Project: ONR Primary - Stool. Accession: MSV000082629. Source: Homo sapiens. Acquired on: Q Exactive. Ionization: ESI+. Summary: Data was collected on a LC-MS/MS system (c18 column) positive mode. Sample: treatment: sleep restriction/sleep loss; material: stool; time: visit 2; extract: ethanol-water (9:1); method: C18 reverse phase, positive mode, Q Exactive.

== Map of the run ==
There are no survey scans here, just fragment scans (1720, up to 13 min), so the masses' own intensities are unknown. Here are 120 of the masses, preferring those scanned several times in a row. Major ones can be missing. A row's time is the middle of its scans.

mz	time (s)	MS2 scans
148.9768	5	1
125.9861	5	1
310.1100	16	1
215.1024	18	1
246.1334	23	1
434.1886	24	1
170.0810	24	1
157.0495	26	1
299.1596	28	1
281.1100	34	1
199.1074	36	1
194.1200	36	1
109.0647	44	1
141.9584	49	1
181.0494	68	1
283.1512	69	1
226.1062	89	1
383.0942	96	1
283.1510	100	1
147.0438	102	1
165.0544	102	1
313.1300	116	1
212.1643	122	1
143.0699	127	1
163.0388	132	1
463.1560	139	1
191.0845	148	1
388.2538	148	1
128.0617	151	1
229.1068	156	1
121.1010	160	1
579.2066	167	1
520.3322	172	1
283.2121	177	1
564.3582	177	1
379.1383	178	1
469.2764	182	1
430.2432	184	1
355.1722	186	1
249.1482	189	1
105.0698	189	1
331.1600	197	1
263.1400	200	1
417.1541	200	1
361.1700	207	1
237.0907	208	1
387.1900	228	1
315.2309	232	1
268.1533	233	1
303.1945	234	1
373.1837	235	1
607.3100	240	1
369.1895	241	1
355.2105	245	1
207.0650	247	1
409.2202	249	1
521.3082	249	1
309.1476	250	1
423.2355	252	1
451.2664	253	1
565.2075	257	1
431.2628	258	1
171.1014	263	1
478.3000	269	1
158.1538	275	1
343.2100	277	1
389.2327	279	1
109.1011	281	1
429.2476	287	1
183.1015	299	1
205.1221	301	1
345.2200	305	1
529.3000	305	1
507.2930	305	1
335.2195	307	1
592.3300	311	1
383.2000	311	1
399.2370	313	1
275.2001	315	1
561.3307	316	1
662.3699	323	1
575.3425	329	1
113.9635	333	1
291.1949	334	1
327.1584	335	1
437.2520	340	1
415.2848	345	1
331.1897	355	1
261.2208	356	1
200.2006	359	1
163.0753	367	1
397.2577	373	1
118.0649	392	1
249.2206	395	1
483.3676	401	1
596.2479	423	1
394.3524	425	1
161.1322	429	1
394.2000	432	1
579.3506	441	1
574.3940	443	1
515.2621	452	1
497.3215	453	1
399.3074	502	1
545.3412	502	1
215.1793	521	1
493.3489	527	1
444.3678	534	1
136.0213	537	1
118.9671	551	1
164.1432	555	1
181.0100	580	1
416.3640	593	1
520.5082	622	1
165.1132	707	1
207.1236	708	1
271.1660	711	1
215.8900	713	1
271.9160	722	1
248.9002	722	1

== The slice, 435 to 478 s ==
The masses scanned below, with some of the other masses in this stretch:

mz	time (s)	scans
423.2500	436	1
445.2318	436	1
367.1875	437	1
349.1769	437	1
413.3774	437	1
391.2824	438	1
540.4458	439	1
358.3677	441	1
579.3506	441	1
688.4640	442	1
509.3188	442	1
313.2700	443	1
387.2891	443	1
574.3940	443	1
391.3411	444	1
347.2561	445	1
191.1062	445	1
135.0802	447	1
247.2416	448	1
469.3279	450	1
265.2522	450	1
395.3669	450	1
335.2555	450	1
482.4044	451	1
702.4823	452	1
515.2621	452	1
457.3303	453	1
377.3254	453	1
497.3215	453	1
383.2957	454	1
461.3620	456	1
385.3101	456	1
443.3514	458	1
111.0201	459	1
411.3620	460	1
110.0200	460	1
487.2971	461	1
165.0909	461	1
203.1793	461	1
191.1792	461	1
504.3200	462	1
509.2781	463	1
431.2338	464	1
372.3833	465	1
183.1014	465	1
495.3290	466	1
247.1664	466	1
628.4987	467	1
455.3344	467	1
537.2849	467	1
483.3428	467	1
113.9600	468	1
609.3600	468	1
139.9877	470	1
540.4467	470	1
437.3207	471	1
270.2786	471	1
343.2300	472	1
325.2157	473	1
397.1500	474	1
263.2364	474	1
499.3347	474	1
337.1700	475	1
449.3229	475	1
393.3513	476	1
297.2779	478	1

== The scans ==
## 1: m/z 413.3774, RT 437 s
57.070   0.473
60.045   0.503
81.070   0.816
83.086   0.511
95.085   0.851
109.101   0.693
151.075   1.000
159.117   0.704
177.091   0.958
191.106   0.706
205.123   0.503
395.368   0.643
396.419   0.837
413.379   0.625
The ion is C29H49O+.
Peaks: 57.070 = C4H9+; 81.070 = C6H9+; 83.086 = C6H11+; 95.085 = C7H11+; 109.101 = C8H13+; 159.117 = C12H15+; 395.368 = C29H47+ (H2O lost); 413.379 = C29H49O+ (precursor)

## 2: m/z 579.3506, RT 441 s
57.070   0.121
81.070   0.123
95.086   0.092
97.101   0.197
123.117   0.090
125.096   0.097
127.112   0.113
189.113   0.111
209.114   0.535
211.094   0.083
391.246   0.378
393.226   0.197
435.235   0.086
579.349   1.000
Tentative composition C30H52NaO9+.
Peaks: 57.070 = C4H9+; 81.070 = C6H9+; 95.086 = C7H11+; 97.101 = C7H13+; 123.117 = C9H15+; 125.096 = C8H13O+; 127.112 = C8H15O+; 189.113 = C9H17O4+; 209.114 = C10H18NaO3+; 211.094 = C9H16NaO4+; 391.246 = C21H36NaO5+; 435.235 = C22H36NaO7+; 579.349 = C30H52NaO9+ (precursor)

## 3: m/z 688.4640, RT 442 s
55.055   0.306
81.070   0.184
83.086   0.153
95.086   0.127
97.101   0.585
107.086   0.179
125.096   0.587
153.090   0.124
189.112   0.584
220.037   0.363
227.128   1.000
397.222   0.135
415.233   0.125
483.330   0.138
Low-mass fragments fit 125.096 C8H13O+, 107.086 C8H11+, 97.101 C7H13+, 95.086 C7H11+, 83.086 C6H11+, 81.070 C6H9+, 55.055 C4H7+. Formula candidates: C36H66NO11+, score 0.15. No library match.

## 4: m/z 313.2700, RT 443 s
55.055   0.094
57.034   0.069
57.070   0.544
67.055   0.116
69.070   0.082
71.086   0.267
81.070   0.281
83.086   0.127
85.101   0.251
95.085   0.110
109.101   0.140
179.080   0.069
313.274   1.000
Low-mass fragments fit 109.101 C8H13+, 95.085 C7H11+, 85.101 C6H13+, 83.086 C6H11+, 81.070 C6H9+, 71.086 C5H11+, 69.070 C5H9+, 67.055 C5H7+, 57.070 C4H9+, 57.034 C3H5O+, 55.055 C4H7+. No formula scored well. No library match.

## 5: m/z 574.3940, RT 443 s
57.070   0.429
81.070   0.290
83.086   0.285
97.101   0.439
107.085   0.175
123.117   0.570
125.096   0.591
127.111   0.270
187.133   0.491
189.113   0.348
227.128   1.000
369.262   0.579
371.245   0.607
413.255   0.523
Tentative composition C30H56NO9+.
Peaks: 57.070 = C4H9+; 81.070 = C6H9+; 83.086 = C6H11+; 97.101 = C7H13+; 107.085 = C8H11+; 123.117 = C9H15+; 125.096 = C8H13O+; 127.111 = C8H15O+; 187.133 = C10H19O3+; 189.113 = C9H17O4+; 227.128 = C12H19O4+; 369.262 = C21H37O5+; 413.255 = C22H37O7+

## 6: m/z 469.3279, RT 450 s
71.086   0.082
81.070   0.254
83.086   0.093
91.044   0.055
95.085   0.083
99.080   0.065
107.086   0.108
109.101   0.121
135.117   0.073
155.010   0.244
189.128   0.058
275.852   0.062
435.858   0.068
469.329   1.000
Formula candidates: C23H50O7P+, score 0.52; C28H46NaO4+, score 0.09. The first would be C23H49O7P as [M+H]+. If C23H50O7P+: assigned product ions: 189.128 C13H17O+, 155.010 C3H8O5P+, 135.117 C10H15+, 109.101 C8H13+, 107.086 C8H11+, 99.080 C6H11O+, 95.085 C7H11+, 83.086 C6H11+, 81.070 C6H9+, 71.086 C5H11+. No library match.

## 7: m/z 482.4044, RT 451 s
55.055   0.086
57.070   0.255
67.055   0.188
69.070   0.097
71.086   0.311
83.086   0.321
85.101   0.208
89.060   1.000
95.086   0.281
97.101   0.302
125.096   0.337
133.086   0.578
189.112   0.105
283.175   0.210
Ion C25H56NO7+, likely [M+NH4]+ of C25H52O7; structure open. A better scan would help confirm this.
Peaks: 55.055 = C4H7+; 57.070 = C4H9+; 67.055 = C5H7+; 69.070 = C5H9+; 71.086 = C5H11+; 83.086 = C6H11+; 85.101 = C6H13+; 95.086 = C7H11+; 97.101 = C7H13+; 125.096 = C8H13O+; 189.112 = C9H17O4+; 283.175 = C12H27O7+
Possible structures for C25H52O7 [M+NH4]+ (probability): 0.28 CCCCCCCCCCCCCOCCOCCOCCOCCOCCOCCO; 0.09 CC(C)CCCCCCCCCCOCCOCCOCCOCCOCCOCCO; 0.63 other

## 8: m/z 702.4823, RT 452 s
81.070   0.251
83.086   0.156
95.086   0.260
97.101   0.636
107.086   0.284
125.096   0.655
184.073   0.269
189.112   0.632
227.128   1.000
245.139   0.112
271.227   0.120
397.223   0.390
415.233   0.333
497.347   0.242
Low-mass fragments fit 125.096 C8H13O+, 107.086 C8H11+, 97.101 C7H13+, 95.086 C7H11+, 83.086 C6H11+, 81.070 C6H9+. No formula scored well. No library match.

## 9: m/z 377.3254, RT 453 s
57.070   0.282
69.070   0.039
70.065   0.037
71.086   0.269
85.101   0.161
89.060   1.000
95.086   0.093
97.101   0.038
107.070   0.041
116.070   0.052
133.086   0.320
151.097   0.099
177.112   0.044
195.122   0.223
[M+H]+ of C21H44O5; a weak lead is 2-[2-[2-(2-tridecoxyethoxy)ethoxy]ethoxy]ethanol, CCCCCCCCCCCCCOCCOCCOCCOCCO or something close to it.
Peaks: 57.070 = C4H9+; 71.086 = C5H11+; 85.101 = C6H13+; 95.086 = C7H11+; 107.070 = C4H11O3+; 151.097 = C6H15O4+; 195.122 = C8H19O5+

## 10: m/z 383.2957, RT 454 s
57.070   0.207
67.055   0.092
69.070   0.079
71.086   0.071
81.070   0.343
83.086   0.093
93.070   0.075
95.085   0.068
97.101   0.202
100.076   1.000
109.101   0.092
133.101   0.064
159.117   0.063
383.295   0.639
Low-mass fragments fit 159.117 C12H15+, 133.101 C10H13+, 109.101 C8H13+, 100.076 C5H10NO+, 97.101 C7H13+, 95.085 C7H11+, 93.070 C7H9+, 83.086 C6H11+, 81.070 C6H9+, 71.086 C5H11+, 69.070 C5H9+, 67.055 C5H7+, 57.070 C4H9+. No formula scored well. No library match.

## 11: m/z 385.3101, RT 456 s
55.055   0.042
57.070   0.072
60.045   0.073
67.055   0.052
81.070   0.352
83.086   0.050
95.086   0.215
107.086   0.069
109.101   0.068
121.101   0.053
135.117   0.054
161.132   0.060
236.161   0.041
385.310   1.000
Tentative composition C26H41O2+.
Peaks: 55.055 = C4H7+; 57.070 = C4H9+; 67.055 = C5H7+; 81.070 = C6H9+; 83.086 = C6H11+; 95.086 = C7H11+; 107.086 = C8H11+; 109.101 = C8H13+; 121.101 = C9H13+; 135.117 = C10H15+; 161.132 = C12H17+; 385.310 = C26H41O2+ (precursor)

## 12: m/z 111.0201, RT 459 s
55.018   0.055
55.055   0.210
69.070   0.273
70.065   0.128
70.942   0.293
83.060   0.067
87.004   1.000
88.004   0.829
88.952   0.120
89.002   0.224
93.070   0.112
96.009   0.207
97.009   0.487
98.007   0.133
Low-mass fragments fit 55.018 C3H3O+. No formula scored well. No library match.

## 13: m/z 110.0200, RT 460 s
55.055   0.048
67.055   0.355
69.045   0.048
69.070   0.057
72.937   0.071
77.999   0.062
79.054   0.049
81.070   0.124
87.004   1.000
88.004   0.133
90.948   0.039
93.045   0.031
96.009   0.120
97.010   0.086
No formula scored well. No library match.

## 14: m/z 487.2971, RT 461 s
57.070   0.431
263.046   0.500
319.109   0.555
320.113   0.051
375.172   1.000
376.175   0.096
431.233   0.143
[M+H]+ of C29H43O4P; best candidate, uncertain: CC(C)(C)c1cc2c(c(C(C)(C)C)c1)OP(=O)(O)Oc1c(cc(C(C)(C)C)cc1C(C)(C)C)C2. Likely class: Organic phosphoric acids and derivatives.
Peaks: 57.070 = C4H9+; 263.046 = C13H12O4P+; 319.109 = C17H20O4P+; 375.172 = C21H28O4P+; 431.233 = C25H36O4P+ (C4H8 lost)
Possible structures for C29H43O4P [M+H]+ (probability): 0.53 CC(C)(C)c1cc2c(c(C(C)(C)C)c1)OP(=O)(O)Oc1c(cc(C(C)(C)C)cc1C(C)(C)C)C2; 0.04 CC(C)(C)c1ccc2c(C(C)(C)C)c1Cc1c(C(C)(C)C)ccc(c1C(C)(C)C)OP(=O)(O)O2; 0.04 COP1(=O)Oc2c(cc(C(C)(C)C)cc2C(C)(C)C)-c2cc(C(C)(C)C)cc(C(C)(C)C)c2O1; 0.04 CC(C)(C)c1cc2c(c(C(C)(C)C)c1)Cc1c(cc(C(C)(C)C)cc1C(C)(C)C)OP(=O)(O)O2; 0.35 other

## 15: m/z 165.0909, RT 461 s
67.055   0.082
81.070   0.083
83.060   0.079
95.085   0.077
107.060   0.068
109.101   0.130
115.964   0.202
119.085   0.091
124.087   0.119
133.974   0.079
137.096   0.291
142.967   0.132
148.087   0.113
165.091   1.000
Ion C10H13O2+, likely [M+H]+ of C10H12O2; structure open.

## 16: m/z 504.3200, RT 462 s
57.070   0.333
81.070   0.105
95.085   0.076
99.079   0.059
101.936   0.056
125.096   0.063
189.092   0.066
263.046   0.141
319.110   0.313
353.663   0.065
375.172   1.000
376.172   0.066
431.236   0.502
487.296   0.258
[M+NH4]+ of C29H43O4P; best candidate, uncertain: CC(C)(C)c1cc2c(c(C(C)(C)C)c1)OP(=O)(O)Oc1c(cc(C(C)(C)C)cc1C(C)(C)C)C2.
Peaks: 57.070 = C4H9+; 81.070 = C6H9+; 95.085 = C7H11+; 125.096 = C8H13O+; 263.046 = C13H12O4P+; 319.110 = C17H20O4P+; 375.172 = C21H28O4P+; 487.296 = C29H44O4P+ (NH3 lost)
Possible structures for C29H43O4P [M+NH4]+ (probability): 0.60 CC(C)(C)c1cc2c(c(C(C)(C)C)c1)OP(=O)(O)Oc1c(cc(C(C)(C)C)cc1C(C)(C)C)C2; 0.40 other

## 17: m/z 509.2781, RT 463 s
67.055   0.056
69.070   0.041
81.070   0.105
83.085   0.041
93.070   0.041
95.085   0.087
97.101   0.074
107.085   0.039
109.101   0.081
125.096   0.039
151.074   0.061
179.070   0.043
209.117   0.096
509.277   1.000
Comes out with scan 14, and together they fit one molecule, C29H43O4P, as [M+H]+ there and [M+Na]+ here. [M+Na]+ of C29H43O4P; best candidate, uncertain: CC(C)(C)c1cc2c(c(C(C)(C)C)c1)OP(=O)(O)Oc1c(cc(C(C)(C)C)cc1C(C)(C)C)C2. This ion alone may not settle the call.
Peaks: 67.055 = C5H7+; 69.070 = C5H9+; 81.070 = C6H9+; 83.085 = C6H11+; 93.070 = C7H9+; 95.085 = C7H11+; 97.101 = C7H13+; 107.085 = C8H11+; 109.101 = C8H13+; 125.096 = C8H13O+; 509.277 = C29H43NaO4P+ (precursor)

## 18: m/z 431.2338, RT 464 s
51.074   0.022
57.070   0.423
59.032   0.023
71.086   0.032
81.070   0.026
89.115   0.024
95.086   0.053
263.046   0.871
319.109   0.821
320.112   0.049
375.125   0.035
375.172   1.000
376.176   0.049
Ion C25H36O4P+, likely [M+H]+ of C25H35O4P; structure open. Likely class: Organic phosphoric acids and derivatives.
Peaks: 57.070 = C4H9+; 95.086 = C7H11+; 263.046 = C13H12O4P+; 319.109 = C17H20O4P+; 375.172 = C21H28O4P+ (C4H8 lost)

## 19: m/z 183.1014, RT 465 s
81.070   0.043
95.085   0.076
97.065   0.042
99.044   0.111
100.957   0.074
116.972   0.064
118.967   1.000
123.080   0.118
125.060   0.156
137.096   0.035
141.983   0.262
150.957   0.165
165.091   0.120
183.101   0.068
The ion is C10H15O3+. Much of the strong signal is not assigned to this ion.

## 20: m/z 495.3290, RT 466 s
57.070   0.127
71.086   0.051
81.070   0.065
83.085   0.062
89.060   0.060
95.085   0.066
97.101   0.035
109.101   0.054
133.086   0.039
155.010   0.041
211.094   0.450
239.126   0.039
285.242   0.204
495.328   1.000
Low-mass fragments fit 133.086 C6H13O3+, 109.101 C8H13+, 97.101 C7H13+, 95.085 C7H11+, 89.060 C4H9O2+, 83.085 C6H11+, 81.070 C6H9+, 71.086 C5H11+, 57.070 C4H9+. No formula scored well. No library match.

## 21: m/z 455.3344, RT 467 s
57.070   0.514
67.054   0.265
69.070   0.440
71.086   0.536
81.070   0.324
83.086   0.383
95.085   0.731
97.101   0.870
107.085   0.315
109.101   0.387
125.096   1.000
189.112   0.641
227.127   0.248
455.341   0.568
Low-mass fragments fit 125.096 C8H13O+, 109.101 C8H13+, 107.085 C8H11+, 97.101 C7H13+, 95.085 C7H11+, 83.086 C6H11+, 81.070 C6H9+, 71.086 C5H11+, 69.070 C5H9+, 67.054 C5H7+, 57.070 C4H9+. Formula candidates: C26H47O6+, score 0.24. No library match.

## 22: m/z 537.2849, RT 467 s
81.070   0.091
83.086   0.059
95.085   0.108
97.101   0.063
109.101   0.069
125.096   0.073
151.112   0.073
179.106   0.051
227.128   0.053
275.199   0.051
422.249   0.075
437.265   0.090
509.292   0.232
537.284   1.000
Tentative composition C33H37N4O3+. A better scan would help confirm this.
Peaks: 81.070 = C6H9+; 83.086 = C6H11+; 95.085 = C7H11+; 97.101 = C7H13+; 109.101 = C8H13+; 125.096 = C8H13O+; 151.112 = C10H15O+; 179.106 = C11H15O2+; 275.199 = C16H25N3O+•; 509.292 = C32H37N4O2+ (CO lost); 537.284 = C33H37N4O3+ (precursor)
Possible structures for C33H36N4O3 [M+H]+ (probability): 0.09 C=Cc1c(C)c2[nH]c1=CC1=NC(=Cc3[nH]c4c(c3C)C(=O)OC(=O)C4C3N=C(C=2)C(C)C3CCC)C(CC)=C1C; 0.06 C=Cc1c(C)c2cc3nc(c(C)c4nc(cc5[nH]c(cc1[nH]2)c(C)c5CC)C(C)=C4)C(CCC(=O)OC=O)C3C; 0.03 C=Cc1c2[nH]c(c1C)C=C1NC(=C3CC(=O)OC(=O)c4c3[nH]c(c4C)C=c3[nH]c(c(C)c3CC)=C2)C(CC)C1C; 0.82 other

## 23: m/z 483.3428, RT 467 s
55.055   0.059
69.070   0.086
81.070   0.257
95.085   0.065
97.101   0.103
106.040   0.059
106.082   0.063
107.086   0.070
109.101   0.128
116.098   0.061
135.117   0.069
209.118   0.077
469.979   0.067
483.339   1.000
Low-mass fragments fit 135.117 C10H15+, 109.101 C8H13+, 107.086 C8H11+, 106.040 C5H4N3+, 97.101 C7H13+, 95.085 C7H11+, 81.070 C6H9+, 69.070 C5H9+, 55.055 C4H7+. Formula candidates: C26H47N2O6+, score 0.21. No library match.

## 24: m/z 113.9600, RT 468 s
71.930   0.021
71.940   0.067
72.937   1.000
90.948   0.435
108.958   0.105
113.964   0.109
Reads as inorganic or metal-containing ion.

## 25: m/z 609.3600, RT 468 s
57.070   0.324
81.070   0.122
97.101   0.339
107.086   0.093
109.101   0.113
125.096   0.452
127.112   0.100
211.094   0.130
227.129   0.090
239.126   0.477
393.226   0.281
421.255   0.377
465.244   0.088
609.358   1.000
Low-mass fragments fit 127.112 C8H15O+, 125.096 C8H13O+, 109.101 C8H13+, 107.086 C8H11+, 97.101 C7H13+, 81.070 C6H9+, 57.070 C4H9+. Formula candidates: C31H54NaO10+, score 0.45. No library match.

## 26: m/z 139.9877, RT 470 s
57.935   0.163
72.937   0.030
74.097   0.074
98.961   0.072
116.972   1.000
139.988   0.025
Reads as inorganic or metal-containing ion. A better scan would help confirm this.

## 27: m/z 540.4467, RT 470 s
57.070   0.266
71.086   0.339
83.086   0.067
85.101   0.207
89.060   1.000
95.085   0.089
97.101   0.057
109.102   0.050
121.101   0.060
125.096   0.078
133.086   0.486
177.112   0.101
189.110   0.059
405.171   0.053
[M+NH4]+ of C28H58O8; a weak lead is CCCCCCCCCCCCCCOCCOCCOCCOCCOCCOCCOCCO or something close to it.
Peaks: 57.070 = C4H9+; 71.086 = C5H11+; 83.086 = C6H11+; 85.101 = C6H13+; 95.085 = C7H11+; 97.101 = C7H13+; 109.102 = C8H13+; 121.101 = C9H13+; 125.096 = C8H13O+

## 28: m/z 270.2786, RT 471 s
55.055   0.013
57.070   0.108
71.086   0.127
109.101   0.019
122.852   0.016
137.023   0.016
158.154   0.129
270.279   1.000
Ion C17H36NO+, likely [M+H]+ of C17H35NO; structure open.
Peaks: 55.055 = C4H7+; 57.070 = C4H9+; 71.086 = C5H11+; 109.101 = C8H13+; 158.154 = C9H20NO+; 270.279 = C17H36NO+ (precursor)
Possible structures for C17H35NO [M+H]+ (probability): 0.28 N,N-bis(2-ethylhexyl)formamide, CCCCC(CC)CN(C=O)CC(CC)CCCC; 0.06 N,N-dioctylformamide, CCCCCCCCN(C=O)CCCCCCCC; 0.04 N-octylnonanamide, CCCCCCCCNC(=O)CCCCCCCC; 0.62 other

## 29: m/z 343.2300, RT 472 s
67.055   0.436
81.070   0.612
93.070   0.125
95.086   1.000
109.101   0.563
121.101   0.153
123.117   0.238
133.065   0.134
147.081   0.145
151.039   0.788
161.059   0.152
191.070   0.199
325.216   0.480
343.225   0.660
Low-mass fragments fit 123.117 C9H15+, 121.101 C9H13+, 109.101 C8H13+, 95.086 C7H11+, 93.070 C7H9+, 81.070 C6H9+, 67.055 C5H7+. Formula candidates: C19H35O3S+, score 0.37. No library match.

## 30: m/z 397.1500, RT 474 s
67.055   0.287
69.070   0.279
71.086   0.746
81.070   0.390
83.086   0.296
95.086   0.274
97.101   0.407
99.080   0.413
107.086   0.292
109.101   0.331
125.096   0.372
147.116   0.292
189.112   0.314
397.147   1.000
Low-mass fragments fit 147.116 C11H15+, 125.096 C8H13O+, 109.101 C8H13+, 107.086 C8H11+, 99.080 C6H11O+, 97.101 C7H13+, 95.086 C7H11+, 83.086 C6H11+, 81.070 C6H9+, 71.086 C5H11+, 69.070 C5H9+, 67.055 C5H7+. Formula candidates: C19H25O9+, score 0.23. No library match.

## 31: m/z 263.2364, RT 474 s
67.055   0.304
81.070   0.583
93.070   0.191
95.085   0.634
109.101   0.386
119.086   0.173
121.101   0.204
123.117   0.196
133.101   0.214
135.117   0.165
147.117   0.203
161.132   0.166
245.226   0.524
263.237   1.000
The ion is C18H31O+.
Peaks: 67.055 = C5H7+; 81.070 = C6H9+; 93.070 = C7H9+; 95.085 = C7H11+; 109.101 = C8H13+; 119.086 = C9H11+; 121.101 = C9H13+; 123.117 = C9H15+; 133.101 = C10H13+; 135.117 = C10H15+; 147.117 = C11H15+; 161.132 = C12H17+; 245.226 = C18H29+ (H2O lost); 263.237 = C18H31O+ (precursor)

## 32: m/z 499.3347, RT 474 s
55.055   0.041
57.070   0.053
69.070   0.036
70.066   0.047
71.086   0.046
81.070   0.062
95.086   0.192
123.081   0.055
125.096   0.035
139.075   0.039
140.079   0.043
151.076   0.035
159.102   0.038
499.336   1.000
Low-mass fragments fit 159.102 C8H15O3+, 125.096 C8H13O+, 123.081 C8H11O+, 95.086 C7H11+, 81.070 C6H9+, 71.086 C5H11+, 70.066 C4H8N+, 69.070 C5H9+, 57.070 C4H9+, 55.055 C4H7+. No formula scored well. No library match.

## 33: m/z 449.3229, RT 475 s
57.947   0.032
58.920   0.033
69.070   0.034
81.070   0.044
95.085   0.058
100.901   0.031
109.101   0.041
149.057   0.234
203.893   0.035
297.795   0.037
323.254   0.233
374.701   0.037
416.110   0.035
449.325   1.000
Low-mass fragments fit 109.101 C8H13+, 95.085 C7H11+, 81.070 C6H9+, 69.070 C5H9+. No formula scored well. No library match.

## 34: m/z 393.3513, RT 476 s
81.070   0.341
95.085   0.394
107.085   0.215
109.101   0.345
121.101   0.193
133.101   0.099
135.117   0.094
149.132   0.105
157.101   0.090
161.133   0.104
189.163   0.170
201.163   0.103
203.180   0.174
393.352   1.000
Low-mass fragments fit 161.133 C12H17+, 157.101 C12H13+, 149.132 C11H17+, 135.117 C10H15+, 133.101 C10H13+, 121.101 C9H13+, 109.101 C8H13+, 107.085 C8H11+, 95.085 C7H11+, 81.070 C6H9+. No formula scored well. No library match.

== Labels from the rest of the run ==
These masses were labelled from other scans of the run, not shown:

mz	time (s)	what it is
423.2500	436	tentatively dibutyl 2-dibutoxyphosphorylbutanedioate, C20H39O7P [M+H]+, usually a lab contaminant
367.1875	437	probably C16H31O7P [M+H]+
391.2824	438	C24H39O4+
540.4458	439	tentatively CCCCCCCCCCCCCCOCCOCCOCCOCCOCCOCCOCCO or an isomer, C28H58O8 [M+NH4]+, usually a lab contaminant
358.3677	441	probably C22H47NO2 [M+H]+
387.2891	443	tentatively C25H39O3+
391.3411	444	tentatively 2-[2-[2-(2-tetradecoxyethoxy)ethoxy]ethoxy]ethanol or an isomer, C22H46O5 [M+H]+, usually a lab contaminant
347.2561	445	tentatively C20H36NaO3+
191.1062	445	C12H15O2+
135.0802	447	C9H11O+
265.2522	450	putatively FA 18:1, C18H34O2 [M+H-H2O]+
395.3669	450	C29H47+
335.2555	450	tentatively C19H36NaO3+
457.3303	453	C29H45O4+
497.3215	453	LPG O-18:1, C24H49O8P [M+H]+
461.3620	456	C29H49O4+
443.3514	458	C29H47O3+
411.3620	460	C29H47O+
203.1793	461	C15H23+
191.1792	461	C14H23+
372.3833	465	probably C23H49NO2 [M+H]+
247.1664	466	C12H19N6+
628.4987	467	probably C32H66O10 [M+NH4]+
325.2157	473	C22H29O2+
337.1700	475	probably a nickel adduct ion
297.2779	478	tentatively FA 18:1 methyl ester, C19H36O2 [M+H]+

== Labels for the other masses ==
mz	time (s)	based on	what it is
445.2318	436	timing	probably [M+Na]+ of the molecule that gives 423.2500 (tentatively dibutyl 2-dibutoxyphosphorylbutanedioate), usually a lab contaminant
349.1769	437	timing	probably [M+H-H2O]+ of the molecule that gives 367.1875 (C16H31O7P)
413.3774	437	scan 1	C29H49O+
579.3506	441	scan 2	tentatively C30H52NaO9+
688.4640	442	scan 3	unknown
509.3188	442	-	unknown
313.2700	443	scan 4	unknown
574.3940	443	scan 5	tentatively C30H56NO9+
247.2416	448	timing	probably [M+H-2H2O]+ of the molecule that gives 265.2522 (putatively FA 18:1)
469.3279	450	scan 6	unknown
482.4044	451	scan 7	probably C25H52O7 [M+NH4]+
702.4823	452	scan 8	unknown
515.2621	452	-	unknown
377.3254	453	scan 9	tentatively 2-[2-[2-(2-tridecoxyethoxy)ethoxy]ethoxy]ethanol or an isomer, C21H44O5 [M+H]+, usually a lab contaminant
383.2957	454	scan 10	unknown
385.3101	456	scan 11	tentatively C26H41O2+
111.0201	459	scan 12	unknown
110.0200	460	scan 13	unknown
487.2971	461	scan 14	tentatively CC(C)(C)c1cc2c(c(C(C)(C)C)c1)OP(=O)(O)Oc1c(cc(C(C)(C)C)cc1C(C)(C)C)C2, C29H43O4P [M+H]+, usually a lab contaminant
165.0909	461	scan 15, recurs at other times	probably C10H12O2 [M+H]+ (perhaps background, or a peak's tail)
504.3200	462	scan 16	tentatively CC(C)(C)c1cc2c(c(C(C)(C)C)c1)OP(=O)(O)Oc1c(cc(C(C)(C)C)cc1C(C)(C)C)C2, C29H43O4P [M+NH4]+, usually a lab contaminant
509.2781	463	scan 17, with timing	probably [M+Na]+ of the molecule that gives 487.2971 (C29H43O4P), usually a lab contaminant
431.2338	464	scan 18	probably C25H35O4P [M+H]+
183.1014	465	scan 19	probably C10H15O3+ (the spectrum may be mixed)
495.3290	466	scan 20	unknown
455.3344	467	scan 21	unknown
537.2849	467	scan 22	tentatively C33H37N4O3+
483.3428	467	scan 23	unknown
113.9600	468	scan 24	probably an inorganic or metal-containing ion
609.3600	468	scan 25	unknown
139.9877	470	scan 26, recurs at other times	probably an inorganic or metal-containing ion (perhaps background, or a peak's tail)
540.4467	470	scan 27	tentatively CCCCCCCCCCCCCCOCCOCCOCCOCCOCCOCCOCCO or an isomer, C28H58O8 [M+NH4]+, usually a lab contaminant
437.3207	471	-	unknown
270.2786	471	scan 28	probably C17H35NO [M+H]+
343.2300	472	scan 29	unknown
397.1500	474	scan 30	unknown
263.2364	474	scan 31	C18H31O+
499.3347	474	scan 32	unknown
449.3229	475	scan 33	unknown
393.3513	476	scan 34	unknown

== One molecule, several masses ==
- At 436 s, 2 masses probably come from one molecule, tentatively dibutyl 2-dibutoxyphosphorylbutanedioate (C20H39O7P), usually a lab contaminant: 423.2500 [M+H]+ and 445.2318 [M+Na]+.
- At 437 s, 2 masses probably come from one molecule, C16H31O7P: 367.1875 [M+H]+ and 349.1769 [M+H-H2O]+.
- At 450 s, 2 masses probably come from one molecule, putatively FA 18:1 (C18H34O2): 265.2522 [M+H-H2O]+ and 247.2416 [M+H-2H2O]+.
- At 461 s, 2 masses probably come from one molecule, tentatively CC(C)(C)c1cc2c(c(C(C)(C)C)c1)OP(=O)(O)Oc1c(cc(C(C)(C)C)cc1C(C)(C)C)C2 (C29H43O4P), usually a lab contaminant: 487.2971 [M+H]+ and 509.2781 [M+Na]+.